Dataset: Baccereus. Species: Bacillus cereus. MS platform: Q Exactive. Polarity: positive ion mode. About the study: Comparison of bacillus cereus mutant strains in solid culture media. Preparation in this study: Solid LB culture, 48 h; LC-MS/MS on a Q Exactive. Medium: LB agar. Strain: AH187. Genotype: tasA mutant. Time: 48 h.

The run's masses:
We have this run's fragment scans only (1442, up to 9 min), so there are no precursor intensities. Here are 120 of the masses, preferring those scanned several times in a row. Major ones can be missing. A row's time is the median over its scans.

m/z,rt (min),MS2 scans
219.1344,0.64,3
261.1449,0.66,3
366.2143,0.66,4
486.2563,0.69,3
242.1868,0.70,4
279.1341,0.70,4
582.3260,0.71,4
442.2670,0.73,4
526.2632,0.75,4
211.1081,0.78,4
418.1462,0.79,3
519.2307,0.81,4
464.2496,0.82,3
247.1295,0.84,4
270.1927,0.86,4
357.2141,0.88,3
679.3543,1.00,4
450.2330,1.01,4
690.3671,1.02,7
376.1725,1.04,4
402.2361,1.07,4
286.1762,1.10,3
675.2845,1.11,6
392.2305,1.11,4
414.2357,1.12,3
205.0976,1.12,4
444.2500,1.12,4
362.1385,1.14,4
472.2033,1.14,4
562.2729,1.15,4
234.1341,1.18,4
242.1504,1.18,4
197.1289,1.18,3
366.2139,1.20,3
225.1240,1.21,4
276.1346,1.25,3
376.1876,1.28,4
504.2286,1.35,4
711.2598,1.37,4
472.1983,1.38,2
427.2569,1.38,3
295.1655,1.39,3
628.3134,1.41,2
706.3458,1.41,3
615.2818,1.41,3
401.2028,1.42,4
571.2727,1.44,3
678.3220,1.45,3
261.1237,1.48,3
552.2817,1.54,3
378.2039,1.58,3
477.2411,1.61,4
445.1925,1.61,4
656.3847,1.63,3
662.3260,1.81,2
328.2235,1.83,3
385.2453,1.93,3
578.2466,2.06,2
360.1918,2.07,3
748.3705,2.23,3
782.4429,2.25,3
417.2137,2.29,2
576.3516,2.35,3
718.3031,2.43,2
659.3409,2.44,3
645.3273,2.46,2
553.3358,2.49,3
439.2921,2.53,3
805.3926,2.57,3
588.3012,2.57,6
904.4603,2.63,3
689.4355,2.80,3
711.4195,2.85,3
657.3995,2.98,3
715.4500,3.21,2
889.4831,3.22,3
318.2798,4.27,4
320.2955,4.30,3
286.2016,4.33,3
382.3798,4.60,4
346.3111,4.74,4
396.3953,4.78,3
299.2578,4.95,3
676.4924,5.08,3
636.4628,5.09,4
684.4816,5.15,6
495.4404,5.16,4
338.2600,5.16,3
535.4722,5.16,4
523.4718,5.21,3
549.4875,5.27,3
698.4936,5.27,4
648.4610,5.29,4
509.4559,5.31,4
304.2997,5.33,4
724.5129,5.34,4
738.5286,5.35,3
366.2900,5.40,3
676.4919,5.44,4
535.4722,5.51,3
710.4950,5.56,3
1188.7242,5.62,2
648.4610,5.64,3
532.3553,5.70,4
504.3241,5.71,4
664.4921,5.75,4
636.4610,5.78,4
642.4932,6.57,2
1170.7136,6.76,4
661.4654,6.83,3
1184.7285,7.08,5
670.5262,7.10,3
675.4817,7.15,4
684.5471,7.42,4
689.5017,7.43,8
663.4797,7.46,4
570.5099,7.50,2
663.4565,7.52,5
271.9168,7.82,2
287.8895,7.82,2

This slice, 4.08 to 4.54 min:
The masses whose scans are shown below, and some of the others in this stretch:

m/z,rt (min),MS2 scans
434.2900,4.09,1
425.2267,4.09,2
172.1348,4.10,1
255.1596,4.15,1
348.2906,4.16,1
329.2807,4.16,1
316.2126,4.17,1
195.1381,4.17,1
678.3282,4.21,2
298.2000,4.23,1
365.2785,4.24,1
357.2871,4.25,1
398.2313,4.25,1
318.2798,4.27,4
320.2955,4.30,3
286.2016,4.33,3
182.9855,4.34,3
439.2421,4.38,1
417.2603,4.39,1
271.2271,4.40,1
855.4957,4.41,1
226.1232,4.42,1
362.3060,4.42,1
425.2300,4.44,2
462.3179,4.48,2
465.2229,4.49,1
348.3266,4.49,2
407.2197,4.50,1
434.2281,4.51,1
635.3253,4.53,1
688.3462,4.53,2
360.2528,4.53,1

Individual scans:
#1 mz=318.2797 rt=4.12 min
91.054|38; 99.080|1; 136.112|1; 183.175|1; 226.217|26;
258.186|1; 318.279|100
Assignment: Composition C21H36NO+; not identified further. Class: Benzene and substituted derivatives.

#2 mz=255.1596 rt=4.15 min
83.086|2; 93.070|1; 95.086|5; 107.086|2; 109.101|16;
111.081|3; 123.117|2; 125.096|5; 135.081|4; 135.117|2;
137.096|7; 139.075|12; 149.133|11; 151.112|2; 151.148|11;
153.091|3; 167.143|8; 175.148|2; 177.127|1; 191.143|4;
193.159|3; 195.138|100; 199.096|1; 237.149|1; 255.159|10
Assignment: Composition C14H23O4+; not identified further.

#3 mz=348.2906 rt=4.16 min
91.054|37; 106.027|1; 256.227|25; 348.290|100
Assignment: Composition C22H38NO2+; not identified further.

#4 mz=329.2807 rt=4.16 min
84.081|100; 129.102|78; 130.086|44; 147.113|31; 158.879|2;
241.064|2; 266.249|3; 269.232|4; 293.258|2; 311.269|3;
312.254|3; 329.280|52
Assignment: [M+H]+ of C18H36N2O3; a weak lead is Lauroyl Lysine, CCCCCCCCCCCC(=O)NCCCCC(N)C(=O)O or something close to it. Class: Carboxylic acids and derivatives.

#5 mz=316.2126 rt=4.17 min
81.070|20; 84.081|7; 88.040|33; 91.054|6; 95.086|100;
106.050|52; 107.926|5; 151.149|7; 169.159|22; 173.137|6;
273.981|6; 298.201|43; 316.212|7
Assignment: Likely formula C16H29NO5 ([M+H]+, ion C16H30NO5+). Class: Carboxylic acids and derivatives.
Candidates for C16H29NO5 [M+H]+, with the chance of each: CCCCCCCCCCC(=O)CC(=O)NC(CO)C(=O)O (in silico) (0.13); not listed (0.87)

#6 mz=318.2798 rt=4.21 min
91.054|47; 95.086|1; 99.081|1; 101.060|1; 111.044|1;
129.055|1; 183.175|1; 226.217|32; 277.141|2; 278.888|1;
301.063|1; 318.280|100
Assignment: Composition C21H36NO+; not identified further. Class: Benzene and substituted derivatives.

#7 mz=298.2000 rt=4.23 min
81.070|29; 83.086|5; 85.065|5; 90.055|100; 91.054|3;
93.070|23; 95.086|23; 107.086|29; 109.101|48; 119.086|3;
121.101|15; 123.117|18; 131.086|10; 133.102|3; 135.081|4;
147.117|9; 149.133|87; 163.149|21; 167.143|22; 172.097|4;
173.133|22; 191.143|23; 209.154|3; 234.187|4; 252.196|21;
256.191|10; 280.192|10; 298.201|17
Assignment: Composition C16H28NO4+; not identified further. Class: Carboxylic acids and derivatives.

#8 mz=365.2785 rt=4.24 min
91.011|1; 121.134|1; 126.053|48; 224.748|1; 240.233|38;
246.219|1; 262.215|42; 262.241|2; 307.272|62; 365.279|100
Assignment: [M+Na]+ of C19H38N2O3: Lauramidopropyl betaine, CCCCCCCCCCCC(=O)NCCC[N+](C)(C)CC(=O)[O-], or an isomer much like it. Class: Carboxylic acids and derivatives.

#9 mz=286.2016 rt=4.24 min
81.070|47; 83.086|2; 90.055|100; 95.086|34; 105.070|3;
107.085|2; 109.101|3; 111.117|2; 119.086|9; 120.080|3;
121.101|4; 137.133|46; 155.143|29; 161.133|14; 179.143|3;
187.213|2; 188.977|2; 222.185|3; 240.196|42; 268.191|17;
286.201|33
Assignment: Composition C15H28NO4+; not identified further. Class: Carboxylic acids and derivatives.

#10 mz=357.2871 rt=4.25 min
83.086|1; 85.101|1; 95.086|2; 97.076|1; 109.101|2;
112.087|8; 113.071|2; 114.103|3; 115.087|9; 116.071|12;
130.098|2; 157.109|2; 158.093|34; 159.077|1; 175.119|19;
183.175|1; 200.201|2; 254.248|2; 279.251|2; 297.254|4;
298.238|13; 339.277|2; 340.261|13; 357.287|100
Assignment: [M+H]+, C18H36N4O3, CCCCCCCCCCCC(=O)NC(CCCN=C(N)N)C(=O)O, Arg-C12:0 [level 2] Chain, branch and double-bond positions are not determined. Compound class: Organic acids and derivatives / Carboxylic acids and derivatives.

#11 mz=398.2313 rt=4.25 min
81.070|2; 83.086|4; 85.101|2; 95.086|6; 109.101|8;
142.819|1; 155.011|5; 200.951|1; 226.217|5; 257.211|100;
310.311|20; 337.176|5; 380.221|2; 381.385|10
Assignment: [M+H]+ of LPE 12:0, C17H36NO7P (rule-based lipid annotation).

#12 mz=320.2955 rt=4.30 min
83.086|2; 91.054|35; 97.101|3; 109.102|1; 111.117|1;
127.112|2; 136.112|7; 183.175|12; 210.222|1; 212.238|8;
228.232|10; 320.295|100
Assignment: Likely formula C21H38NO ([M]+, ion C21H38NO+). Class: Benzene and substituted derivatives.

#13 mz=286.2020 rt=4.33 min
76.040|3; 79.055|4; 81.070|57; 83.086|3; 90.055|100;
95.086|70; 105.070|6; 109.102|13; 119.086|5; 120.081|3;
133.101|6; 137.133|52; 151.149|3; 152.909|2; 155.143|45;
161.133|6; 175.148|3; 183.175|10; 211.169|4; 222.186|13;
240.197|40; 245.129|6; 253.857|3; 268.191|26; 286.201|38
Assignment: Composition C15H28NO4+; not identified further. Class: Carboxylic acids and derivatives.

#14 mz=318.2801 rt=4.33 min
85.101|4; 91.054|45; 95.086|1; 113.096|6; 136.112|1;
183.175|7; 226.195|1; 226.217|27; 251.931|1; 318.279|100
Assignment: Composition C21H36NO+; not identified further. Class: Benzene and substituted derivatives.

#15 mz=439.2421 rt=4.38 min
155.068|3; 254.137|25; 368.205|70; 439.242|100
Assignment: Likely formula C20H36N2O7 ([M+Na]+, ion C20H36N2NaO7+).

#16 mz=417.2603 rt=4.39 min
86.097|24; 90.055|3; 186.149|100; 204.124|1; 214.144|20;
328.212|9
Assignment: Appears at about the same time as scan 15, and together they fit one molecule, C20H36N2O7, as [M+Na]+ there and [M+H]+ here. So this ion is probably C20H37N2O7+.

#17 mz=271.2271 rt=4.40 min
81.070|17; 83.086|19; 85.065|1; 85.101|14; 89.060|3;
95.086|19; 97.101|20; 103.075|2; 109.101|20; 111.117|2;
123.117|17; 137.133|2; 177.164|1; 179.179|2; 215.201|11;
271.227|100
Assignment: Composition C16H31O3+; not identified further.

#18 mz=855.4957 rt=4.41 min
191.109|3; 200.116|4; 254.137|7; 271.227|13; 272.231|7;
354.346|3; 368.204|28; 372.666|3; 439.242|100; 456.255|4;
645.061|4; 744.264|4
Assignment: Comes out with scan 15, and the two masses fit one molecule, C20H36N2O7, as [M+Na]+ there and [2M+Na]+ here. So this ion is probably C40H72N4NaO14+.

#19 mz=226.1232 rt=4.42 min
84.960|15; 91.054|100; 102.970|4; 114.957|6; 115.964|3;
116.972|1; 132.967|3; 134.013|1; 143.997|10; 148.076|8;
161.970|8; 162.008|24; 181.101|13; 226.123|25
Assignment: Best ion formula, uncertain: C15H16NO+.

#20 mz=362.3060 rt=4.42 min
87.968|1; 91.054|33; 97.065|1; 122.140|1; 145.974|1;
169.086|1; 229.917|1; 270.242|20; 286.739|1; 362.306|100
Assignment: [M]+ of C23H40NO2; a weak lead is C[N+](C)(CCCCCCCCCCCCCC(=O)O)Cc1ccccc1 or something close to it.

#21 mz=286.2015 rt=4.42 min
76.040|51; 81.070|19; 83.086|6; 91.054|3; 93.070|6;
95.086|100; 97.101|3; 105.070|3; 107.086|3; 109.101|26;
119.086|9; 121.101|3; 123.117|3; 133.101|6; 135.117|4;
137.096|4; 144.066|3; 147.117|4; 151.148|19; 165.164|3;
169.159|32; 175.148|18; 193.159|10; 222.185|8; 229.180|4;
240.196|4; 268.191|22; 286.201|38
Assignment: Composition C15H28NO4+; not identified further. Class: Carboxylic acids and derivatives.

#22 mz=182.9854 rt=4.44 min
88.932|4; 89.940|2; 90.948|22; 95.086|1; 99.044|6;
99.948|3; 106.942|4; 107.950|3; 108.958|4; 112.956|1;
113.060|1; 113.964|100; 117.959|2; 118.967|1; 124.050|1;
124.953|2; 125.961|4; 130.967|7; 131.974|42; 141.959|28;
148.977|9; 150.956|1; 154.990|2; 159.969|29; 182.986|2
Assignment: Likely inorganic or metal-containing ion.

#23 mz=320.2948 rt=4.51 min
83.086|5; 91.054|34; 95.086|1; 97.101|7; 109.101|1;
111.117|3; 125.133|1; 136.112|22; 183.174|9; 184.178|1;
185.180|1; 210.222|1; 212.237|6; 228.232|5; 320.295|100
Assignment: Likely formula C21H38NO ([M]+, ion C21H38NO+). Class: Benzene and substituted derivatives.

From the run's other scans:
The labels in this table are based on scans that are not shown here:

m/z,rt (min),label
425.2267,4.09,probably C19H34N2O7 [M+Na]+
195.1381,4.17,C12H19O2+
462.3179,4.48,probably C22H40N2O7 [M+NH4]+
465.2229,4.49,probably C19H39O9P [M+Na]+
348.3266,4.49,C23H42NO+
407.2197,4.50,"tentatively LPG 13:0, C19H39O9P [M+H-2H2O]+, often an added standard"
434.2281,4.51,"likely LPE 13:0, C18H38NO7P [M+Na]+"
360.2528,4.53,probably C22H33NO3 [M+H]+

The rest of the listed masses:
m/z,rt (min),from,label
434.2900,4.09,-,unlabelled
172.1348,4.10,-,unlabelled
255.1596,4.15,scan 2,C14H23O4+
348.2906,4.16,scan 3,C22H38NO2+
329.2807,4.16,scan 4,"tentatively Lauroyl Lysine or an isomer, C18H36N2O3 [M+H]+"
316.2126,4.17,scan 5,probably C16H29NO5 [M+H]+
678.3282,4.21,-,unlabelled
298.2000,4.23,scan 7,C16H28NO4+
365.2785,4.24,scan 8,"Lauramidopropyl betaine or an isomer, C19H38N2O3 [M+Na]+, usually a lab contaminant"
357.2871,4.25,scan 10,"putatively Arg-C12:0 or an isomer, C18H36N4O3 [M+H]+"
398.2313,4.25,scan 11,"LPE 12:0, C17H36NO7P [M+H]+"
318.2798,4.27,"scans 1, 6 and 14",C21H36NO+
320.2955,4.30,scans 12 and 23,probably C21H38NO [M]+
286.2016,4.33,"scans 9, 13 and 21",C15H28NO4+
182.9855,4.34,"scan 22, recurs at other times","probably an inorganic or metal-containing ion (perhaps background, or a peak's tail)"
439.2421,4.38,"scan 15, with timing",probably [M+Na]+ of the molecule that gives 417.2603 (C20H36N2O7)
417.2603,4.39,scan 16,probably C20H36N2O7 [M+H]+
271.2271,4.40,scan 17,C16H31O3+
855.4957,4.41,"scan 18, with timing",probably [2M+Na]+ of the molecule that gives 417.2603 (C20H36N2O7)
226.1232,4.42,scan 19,tentatively C15H16NO+
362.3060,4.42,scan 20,"tentatively C[N+](C)(CCCCCCCCCCCCCC(=O)O)Cc1ccccc1 or an isomer, C23H40NO2 [M]+"
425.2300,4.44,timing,"probably [M+H-H2O]+ of the molecule that gives 407.2197 (tentatively LPG 13:0), often an added standard"
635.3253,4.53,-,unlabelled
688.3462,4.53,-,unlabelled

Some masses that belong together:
- At 4.39 min, 3 masses probably come from one molecule, C20H36N2O7: 417.2603 [M+H]+, 439.2421 [M+Na]+ and 855.4957 [2M+Na]+.
- At 4.50 min, 2 masses probably come from one molecule, tentatively LPG 13:0 (C19H39O9P), often an added standard: 407.2197 [M+H-2H2O]+ and 425.2300 [M+H-H2O]+.